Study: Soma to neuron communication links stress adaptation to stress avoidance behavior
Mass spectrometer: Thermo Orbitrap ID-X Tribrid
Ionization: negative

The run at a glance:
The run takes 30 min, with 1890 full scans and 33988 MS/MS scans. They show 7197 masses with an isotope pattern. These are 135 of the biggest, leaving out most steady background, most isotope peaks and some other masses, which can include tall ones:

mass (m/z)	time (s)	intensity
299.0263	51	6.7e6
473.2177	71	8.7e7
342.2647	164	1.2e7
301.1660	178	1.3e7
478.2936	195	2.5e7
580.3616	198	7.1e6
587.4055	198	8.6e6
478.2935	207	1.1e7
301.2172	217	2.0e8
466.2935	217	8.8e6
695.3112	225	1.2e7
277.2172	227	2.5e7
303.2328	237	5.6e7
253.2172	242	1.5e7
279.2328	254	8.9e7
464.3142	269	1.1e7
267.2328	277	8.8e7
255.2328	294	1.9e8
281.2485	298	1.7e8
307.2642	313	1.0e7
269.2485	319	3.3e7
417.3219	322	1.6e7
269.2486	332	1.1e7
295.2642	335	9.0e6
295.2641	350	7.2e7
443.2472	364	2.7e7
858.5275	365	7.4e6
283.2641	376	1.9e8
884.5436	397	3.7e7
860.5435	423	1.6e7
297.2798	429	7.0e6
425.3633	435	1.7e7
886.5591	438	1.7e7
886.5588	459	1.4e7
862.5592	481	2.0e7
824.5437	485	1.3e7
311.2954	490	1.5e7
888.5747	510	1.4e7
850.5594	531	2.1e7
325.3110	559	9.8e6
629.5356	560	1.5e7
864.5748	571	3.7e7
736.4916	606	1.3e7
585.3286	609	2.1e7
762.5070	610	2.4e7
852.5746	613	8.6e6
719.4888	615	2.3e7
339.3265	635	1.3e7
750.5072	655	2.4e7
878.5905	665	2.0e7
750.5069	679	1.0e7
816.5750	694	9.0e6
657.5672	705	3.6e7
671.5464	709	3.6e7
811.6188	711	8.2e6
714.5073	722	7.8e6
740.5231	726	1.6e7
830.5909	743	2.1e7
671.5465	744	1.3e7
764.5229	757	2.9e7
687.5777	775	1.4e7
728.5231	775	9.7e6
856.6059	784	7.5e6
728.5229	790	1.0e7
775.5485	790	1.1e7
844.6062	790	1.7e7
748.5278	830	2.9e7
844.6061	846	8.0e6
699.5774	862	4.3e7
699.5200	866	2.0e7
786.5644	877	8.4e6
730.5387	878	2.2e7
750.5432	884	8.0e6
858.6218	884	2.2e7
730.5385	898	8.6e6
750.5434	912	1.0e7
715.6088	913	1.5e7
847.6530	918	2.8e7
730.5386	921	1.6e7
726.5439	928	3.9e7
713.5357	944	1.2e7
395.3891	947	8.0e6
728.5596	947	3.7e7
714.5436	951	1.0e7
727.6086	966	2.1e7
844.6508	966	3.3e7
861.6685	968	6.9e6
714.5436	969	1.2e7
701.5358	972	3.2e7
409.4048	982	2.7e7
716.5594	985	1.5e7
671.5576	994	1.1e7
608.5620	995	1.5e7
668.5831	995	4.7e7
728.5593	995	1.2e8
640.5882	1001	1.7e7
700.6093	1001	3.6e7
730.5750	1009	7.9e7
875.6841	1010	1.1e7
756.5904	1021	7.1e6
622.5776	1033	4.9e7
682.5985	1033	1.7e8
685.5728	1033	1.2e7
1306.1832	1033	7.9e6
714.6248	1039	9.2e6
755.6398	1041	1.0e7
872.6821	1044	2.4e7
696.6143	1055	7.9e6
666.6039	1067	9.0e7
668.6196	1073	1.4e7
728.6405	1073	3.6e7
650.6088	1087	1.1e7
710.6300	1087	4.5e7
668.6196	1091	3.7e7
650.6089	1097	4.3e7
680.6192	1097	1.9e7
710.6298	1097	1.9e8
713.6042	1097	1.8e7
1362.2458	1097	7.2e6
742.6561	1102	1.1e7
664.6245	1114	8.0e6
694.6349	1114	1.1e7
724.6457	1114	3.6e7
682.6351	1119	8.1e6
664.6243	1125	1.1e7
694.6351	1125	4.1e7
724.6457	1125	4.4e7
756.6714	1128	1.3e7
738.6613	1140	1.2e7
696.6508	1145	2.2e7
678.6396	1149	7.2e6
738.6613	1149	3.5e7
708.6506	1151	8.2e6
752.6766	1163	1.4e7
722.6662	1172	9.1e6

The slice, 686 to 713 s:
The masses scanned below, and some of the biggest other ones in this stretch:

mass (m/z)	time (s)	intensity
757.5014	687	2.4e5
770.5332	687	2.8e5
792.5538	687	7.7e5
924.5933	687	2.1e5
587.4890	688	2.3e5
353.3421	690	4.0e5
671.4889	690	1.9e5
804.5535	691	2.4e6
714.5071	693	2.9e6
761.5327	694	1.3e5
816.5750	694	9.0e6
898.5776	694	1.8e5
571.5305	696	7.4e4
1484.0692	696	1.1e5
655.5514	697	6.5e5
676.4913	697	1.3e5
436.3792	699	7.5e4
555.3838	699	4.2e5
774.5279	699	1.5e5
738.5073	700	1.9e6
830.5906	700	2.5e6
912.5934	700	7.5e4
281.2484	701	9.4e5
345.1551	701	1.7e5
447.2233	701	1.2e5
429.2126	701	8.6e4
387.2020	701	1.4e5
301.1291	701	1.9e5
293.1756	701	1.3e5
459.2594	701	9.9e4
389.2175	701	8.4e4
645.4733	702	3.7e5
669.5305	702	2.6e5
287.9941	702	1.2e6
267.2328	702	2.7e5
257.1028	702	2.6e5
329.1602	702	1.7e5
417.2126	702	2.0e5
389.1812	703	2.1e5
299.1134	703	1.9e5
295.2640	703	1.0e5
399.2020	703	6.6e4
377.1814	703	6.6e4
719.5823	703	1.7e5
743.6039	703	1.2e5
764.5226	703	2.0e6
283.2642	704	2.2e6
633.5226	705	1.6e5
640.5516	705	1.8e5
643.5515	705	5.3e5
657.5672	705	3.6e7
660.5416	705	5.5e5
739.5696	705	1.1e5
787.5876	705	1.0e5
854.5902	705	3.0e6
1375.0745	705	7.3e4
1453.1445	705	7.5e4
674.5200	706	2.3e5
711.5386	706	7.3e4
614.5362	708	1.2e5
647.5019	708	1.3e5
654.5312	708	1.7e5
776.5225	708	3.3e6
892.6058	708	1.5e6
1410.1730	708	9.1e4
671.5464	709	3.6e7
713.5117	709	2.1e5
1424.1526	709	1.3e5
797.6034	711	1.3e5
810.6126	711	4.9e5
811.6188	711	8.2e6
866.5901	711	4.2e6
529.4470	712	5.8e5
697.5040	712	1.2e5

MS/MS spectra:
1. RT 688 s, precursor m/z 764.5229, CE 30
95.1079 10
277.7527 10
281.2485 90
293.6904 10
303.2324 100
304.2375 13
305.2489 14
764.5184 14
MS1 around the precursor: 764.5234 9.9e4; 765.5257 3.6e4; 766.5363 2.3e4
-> Likely formula C43H76NO8P ([M-H]-, ion C43H75NO8P-). Likely class: Glycerophospholipids.
Assigned peaks:
764.5184 C43H75NO8P- (precursor)
305.2489 C20H33O2-
303.2324 C20H31O2-
281.2485 C18H33O2-

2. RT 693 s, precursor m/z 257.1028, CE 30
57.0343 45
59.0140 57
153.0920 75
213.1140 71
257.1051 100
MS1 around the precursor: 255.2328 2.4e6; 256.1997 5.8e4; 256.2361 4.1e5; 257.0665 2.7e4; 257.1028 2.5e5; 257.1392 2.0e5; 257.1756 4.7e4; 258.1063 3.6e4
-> Ion formula C12H17O6-; adduct and structure open.
Assigned peaks:
257.1051 C12H17O6- (precursor)
213.1140 C11H17O4-
153.0920 C9H13O2-
59.0140 C2H3O2-
57.0343 C3H5O-

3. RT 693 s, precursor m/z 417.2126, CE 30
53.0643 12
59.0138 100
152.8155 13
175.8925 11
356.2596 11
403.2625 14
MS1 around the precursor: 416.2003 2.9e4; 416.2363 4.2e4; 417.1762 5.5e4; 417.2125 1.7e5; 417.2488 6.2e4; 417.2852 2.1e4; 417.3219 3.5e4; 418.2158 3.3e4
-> Ion formula C20H33O9-; adduct and structure open. This scan alone may not settle the call. The spectrum may be mixed.
Assigned peaks:
59.0138 C2H3O2-

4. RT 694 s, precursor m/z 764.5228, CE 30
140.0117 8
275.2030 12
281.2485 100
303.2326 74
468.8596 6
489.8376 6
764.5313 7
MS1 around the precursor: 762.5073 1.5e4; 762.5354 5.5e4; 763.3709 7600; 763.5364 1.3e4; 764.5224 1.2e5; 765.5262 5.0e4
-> Lipid: PE 18:1_20:4 (C43H76NO8P, [M-H]-). Double-bond positions are not determined.
Assigned peaks:
764.5313 C43H75NO8P- (precursor)
303.2326 C20H31O2-
281.2485 C18H33O2-
140.0117 C2H7NO4P-

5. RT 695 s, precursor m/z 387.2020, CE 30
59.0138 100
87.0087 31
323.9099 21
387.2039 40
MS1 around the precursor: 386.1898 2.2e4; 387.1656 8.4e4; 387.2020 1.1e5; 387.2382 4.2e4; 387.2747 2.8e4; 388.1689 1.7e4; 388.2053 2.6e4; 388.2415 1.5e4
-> Ion formula probably C19H31O8-. The spectrum may be mixed.
Assigned peaks:
387.2039 C19H31O8- (precursor)
87.0087 C3H3O3-
59.0138 C2H3O2-

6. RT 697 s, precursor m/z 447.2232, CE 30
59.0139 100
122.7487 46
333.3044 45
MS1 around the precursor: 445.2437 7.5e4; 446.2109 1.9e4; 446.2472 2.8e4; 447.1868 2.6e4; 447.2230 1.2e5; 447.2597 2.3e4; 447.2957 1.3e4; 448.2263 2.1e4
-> Ion formula C21H35O10-; adduct and structure open. This scan alone may not settle the call.
Assigned peaks:
59.0139 C2H3O2-

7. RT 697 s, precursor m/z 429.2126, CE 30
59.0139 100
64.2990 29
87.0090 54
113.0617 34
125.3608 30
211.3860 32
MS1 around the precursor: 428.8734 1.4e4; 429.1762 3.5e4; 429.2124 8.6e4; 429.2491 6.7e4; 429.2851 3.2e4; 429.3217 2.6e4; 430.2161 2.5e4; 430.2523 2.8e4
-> Ion formula probably C21H33O9-. The spectrum may be mixed.
Assigned peaks:
113.0617 C6H9O2-
87.0090 C3H3O3-
59.0139 C2H3O2-

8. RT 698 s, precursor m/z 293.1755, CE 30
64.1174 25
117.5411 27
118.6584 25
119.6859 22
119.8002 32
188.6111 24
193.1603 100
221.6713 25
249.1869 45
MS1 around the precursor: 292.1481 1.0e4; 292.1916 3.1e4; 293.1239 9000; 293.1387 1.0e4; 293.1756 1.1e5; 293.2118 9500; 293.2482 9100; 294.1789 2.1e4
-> Ion formula C17H25O4-; adduct and structure open. This scan alone may not settle the call. Much of the strong signal is not assigned to this ion.

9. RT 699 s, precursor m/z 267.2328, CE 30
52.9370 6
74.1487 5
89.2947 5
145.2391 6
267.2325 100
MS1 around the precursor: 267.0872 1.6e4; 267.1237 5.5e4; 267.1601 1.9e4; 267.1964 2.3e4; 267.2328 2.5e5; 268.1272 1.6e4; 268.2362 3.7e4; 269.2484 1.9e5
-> Ion formula probably C17H31O2-. May be an in-source fragment.

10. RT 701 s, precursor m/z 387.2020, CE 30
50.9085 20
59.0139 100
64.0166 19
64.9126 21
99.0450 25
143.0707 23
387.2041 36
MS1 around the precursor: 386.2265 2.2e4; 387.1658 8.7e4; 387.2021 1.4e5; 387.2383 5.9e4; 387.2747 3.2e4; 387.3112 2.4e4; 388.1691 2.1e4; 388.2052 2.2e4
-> Ion formula probably C19H31O8-. The spectrum may be mixed.
Assigned peaks:
387.2041 C19H31O8- (precursor)
143.0707 C7H11O3-
99.0450 C5H7O2-
59.0139 C2H3O2-

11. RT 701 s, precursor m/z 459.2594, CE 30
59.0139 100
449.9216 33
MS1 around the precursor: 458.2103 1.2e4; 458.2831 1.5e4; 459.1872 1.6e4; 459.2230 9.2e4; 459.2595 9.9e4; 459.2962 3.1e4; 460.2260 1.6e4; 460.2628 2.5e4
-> Ion formula C23H39O9-; adduct and structure open. This scan alone may not settle the call. The spectrum may be mixed.
Assigned peaks:
59.0139 C2H3O2-

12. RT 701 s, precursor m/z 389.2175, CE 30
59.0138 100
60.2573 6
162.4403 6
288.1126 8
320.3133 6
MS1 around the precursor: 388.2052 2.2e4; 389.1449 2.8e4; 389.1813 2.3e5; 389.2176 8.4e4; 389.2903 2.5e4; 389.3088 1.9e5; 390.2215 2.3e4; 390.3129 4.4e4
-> Ion formula probably C19H33O8-. The spectrum may be mixed.
Assigned peaks:
59.0138 C2H3O2-

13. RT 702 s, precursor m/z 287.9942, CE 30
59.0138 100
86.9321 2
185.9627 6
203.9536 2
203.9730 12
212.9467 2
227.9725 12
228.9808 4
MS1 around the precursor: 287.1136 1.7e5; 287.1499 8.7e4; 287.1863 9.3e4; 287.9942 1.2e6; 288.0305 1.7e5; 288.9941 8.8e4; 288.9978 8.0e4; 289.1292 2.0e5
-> Neutral losses: C2H4O2 to 227.9725. Formula candidates: C8H8N3O5P2- 0.72. The first would be C8H9N3O5P2 as [M-H]-. Assuming C8H8N3O5P2-: fragment formulas: 227.9725 C6H4N3O3P2-, 203.9730 C4H4N3O3P2-, 59.0138 C2H3O2-. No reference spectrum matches.

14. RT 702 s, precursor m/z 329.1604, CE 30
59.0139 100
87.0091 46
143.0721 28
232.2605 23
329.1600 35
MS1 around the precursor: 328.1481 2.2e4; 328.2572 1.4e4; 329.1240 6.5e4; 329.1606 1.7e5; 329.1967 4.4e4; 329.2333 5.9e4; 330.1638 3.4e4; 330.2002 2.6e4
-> Ion formula probably C16H25O7-. This scan alone may not settle the call.
Assigned peaks:
329.1600 C16H25O7- (precursor)
143.0721 C7H11O3-
87.0091 C3H3O3-
59.0139 C2H3O2-

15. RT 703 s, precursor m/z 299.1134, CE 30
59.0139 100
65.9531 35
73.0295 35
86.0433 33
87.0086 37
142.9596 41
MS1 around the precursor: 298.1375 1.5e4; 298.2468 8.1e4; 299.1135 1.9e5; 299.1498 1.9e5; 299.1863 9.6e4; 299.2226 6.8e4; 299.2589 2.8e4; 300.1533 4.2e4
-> Ion formula C14H19O7-; adduct and structure open. This scan alone may not settle the call. The spectrum may be mixed.
Assigned peaks:
87.0086 C3H3O3-
73.0295 C3H5O2-
59.0139 C2H3O2-

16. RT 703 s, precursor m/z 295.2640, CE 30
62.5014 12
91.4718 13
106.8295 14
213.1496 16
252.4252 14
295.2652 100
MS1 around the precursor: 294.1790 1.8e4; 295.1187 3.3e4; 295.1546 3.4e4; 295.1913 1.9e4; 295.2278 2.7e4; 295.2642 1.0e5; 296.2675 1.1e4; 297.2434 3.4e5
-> Ion formula probably C19H35O2-. This scan alone may not settle the call. The spectrum may be mixed.

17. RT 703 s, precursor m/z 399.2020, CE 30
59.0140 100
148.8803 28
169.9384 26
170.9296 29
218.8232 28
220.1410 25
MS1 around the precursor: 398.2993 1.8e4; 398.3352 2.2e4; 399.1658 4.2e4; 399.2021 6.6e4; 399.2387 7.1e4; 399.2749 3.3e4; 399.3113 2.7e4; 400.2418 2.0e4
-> Ion formula probably C20H31O8-. This scan alone may not settle the call. Much of the strong signal is not assigned to this ion. The spectrum may be mixed.

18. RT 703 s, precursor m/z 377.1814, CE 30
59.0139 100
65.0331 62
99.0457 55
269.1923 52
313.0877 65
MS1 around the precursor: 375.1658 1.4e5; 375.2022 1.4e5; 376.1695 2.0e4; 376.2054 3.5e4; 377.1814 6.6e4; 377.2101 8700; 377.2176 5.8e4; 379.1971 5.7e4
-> Ion formula probably C17H29O9-. Much of the strong signal is not assigned to this ion. The spectrum may be mixed.

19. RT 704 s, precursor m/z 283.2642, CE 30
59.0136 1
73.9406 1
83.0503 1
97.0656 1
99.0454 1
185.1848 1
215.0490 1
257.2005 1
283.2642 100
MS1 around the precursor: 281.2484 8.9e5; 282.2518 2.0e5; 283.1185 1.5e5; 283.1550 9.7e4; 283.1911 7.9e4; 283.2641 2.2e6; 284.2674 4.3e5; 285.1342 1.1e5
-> Ion formula probably C18H35O2-. May be an in-source fragment.
Assigned peaks:
283.2642 C18H35O2- (precursor)
99.0454 C5H7O2-
97.0656 C6H9O-
83.0503 C5H7O-
59.0136 C2H3O2-

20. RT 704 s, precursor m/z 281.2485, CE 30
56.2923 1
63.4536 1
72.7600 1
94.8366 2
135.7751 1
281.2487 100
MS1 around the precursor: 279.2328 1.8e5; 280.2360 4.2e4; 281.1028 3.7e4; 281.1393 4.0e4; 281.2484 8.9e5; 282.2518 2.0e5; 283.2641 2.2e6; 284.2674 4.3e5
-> Ion formula C18H33O2-; adduct and structure open. This scan alone may not settle the call.

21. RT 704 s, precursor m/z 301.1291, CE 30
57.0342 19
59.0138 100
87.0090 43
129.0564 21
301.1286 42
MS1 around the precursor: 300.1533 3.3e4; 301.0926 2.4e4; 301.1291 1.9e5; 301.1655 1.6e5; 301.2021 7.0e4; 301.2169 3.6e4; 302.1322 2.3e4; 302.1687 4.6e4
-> Ion formula probably C14H21O7-. The spectrum may be mixed.
Assigned peaks:
301.1286 C14H21O7- (precursor)
129.0564 C6H9O3-
87.0090 C3H3O3-
59.0138 C2H3O2-
57.0342 C3H5O-

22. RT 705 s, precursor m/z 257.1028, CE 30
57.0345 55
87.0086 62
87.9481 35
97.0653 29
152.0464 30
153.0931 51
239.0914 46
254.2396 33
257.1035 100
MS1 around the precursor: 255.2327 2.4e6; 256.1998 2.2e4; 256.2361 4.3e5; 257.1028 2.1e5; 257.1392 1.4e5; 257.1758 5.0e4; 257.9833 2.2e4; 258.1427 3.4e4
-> Ion formula probably C12H17O6-. The spectrum may be mixed.

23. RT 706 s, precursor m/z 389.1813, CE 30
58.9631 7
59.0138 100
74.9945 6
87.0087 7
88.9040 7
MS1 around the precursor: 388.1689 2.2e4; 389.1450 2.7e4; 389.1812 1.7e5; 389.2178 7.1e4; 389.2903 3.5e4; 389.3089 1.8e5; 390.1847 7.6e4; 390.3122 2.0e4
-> Ion formula C18H29O9-; adduct and structure open.
Assigned peaks:
87.0087 C3H3O3-
59.0138 C2H3O2-

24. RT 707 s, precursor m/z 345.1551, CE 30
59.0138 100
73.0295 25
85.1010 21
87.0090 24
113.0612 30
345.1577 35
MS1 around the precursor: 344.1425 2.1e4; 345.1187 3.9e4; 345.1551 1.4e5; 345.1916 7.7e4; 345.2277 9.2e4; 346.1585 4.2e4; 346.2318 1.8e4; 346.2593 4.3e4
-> Ion formula C16H25O8-; adduct and structure open.
Assigned peaks:
345.1577 C16H25O8- (precursor)
113.0612 C6H9O2-
87.0090 C3H3O3-
73.0295 C3H5O2-
59.0138 C2H3O2-

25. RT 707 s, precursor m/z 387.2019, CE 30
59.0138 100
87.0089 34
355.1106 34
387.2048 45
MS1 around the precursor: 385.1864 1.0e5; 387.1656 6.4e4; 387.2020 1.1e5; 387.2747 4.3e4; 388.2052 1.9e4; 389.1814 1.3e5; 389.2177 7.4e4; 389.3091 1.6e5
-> Ion formula C19H31O8-; adduct and structure open.
Assigned peaks:
387.2048 C19H31O8- (precursor)
87.0089 C3H3O3-
59.0138 C2H3O2-

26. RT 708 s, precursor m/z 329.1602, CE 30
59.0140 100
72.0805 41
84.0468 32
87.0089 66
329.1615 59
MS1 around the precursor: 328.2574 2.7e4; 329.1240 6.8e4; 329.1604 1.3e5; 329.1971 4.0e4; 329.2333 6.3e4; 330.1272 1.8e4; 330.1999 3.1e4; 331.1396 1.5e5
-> Ion formula C16H25O7-; adduct and structure open.
Assigned peaks:
329.1615 C16H25O7- (precursor)
87.0089 C3H3O3-
59.0140 C2H3O2-

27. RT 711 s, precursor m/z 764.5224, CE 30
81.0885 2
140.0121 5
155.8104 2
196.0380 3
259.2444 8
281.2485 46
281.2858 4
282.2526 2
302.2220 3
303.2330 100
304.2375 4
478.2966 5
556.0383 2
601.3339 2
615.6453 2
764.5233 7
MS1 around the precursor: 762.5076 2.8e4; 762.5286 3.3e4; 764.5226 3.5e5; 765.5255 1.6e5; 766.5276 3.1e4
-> [M-H]- of PE 18:1_20:4, C43H76NO8P (rule-based lipid annotation).
Assigned peaks:
764.5233 C43H75NO8P- (precursor)
303.2330 C20H31O2-
281.2485 C18H33O2-
140.0121 C2H7NO4P-

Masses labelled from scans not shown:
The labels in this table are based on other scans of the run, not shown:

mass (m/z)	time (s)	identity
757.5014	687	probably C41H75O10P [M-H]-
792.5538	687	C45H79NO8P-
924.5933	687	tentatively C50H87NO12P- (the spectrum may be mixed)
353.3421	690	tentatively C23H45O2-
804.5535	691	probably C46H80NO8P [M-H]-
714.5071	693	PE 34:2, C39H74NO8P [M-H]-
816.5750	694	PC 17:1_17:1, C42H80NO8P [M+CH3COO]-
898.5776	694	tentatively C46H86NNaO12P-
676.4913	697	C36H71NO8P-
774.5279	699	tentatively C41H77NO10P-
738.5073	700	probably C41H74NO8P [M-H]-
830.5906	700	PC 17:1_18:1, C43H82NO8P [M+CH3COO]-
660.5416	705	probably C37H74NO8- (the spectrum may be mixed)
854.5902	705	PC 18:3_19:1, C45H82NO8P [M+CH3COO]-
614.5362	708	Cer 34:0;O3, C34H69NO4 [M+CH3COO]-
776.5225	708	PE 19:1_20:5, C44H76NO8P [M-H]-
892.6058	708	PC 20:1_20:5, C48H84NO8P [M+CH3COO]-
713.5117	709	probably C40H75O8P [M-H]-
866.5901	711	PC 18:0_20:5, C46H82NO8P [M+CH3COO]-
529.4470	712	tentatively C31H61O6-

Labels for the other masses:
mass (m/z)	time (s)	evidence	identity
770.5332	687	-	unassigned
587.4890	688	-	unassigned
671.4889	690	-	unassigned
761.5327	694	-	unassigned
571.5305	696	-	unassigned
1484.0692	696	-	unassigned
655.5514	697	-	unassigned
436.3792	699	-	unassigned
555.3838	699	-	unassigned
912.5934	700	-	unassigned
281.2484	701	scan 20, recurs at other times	probably C18H33O2- (perhaps background, or a peak's tail)
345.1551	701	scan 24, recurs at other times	C16H25O8- (perhaps background, or a peak's tail)
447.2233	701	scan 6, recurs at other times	probably C21H35O10- (perhaps background, or a peak's tail)
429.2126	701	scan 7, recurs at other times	tentatively C21H33O9- (the spectrum may be mixed) (perhaps background, or a peak's tail)
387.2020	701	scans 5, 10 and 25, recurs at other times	tentatively C19H31O8- (the spectrum may be mixed) (perhaps background, or a peak's tail)
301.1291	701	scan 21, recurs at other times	tentatively C14H21O7- (the spectrum may be mixed) (perhaps background, or a peak's tail)
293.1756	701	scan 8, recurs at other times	probably C17H25O4- (the spectrum may be mixed) (perhaps background, or a peak's tail)
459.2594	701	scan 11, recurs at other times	probably C23H39O9- (the spectrum may be mixed) (perhaps background, or a peak's tail)
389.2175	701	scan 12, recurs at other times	tentatively C19H33O8- (the spectrum may be mixed) (perhaps background, or a peak's tail)
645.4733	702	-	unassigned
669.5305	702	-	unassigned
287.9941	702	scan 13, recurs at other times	unassigned (perhaps background, or a peak's tail)
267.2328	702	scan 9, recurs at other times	tentatively C17H31O2- (perhaps background, or a peak's tail)
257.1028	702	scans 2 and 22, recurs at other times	C12H17O6- (perhaps background, or a peak's tail)
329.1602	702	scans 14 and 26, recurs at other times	tentatively C16H25O7- (perhaps background, or a peak's tail)
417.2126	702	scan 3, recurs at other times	probably C20H33O9- (the spectrum may be mixed) (perhaps background, or a peak's tail)
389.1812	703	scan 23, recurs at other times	C18H29O9- (perhaps background, or a peak's tail)
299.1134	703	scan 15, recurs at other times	probably C14H19O7- (the spectrum may be mixed) (perhaps background, or a peak's tail)
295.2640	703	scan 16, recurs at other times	tentatively C19H35O2- (the spectrum may be mixed) (perhaps background, or a peak's tail)
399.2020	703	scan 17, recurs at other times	tentatively C20H31O8- (the spectrum may be mixed) (perhaps background, or a peak's tail)
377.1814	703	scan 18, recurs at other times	tentatively C17H29O9- (the spectrum may be mixed) (perhaps background, or a peak's tail)
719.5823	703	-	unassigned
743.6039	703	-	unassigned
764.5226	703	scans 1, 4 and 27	PE 18:1_20:4, C43H76NO8P [M-H]-
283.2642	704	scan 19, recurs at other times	tentatively C18H35O2- (perhaps background, or a peak's tail)
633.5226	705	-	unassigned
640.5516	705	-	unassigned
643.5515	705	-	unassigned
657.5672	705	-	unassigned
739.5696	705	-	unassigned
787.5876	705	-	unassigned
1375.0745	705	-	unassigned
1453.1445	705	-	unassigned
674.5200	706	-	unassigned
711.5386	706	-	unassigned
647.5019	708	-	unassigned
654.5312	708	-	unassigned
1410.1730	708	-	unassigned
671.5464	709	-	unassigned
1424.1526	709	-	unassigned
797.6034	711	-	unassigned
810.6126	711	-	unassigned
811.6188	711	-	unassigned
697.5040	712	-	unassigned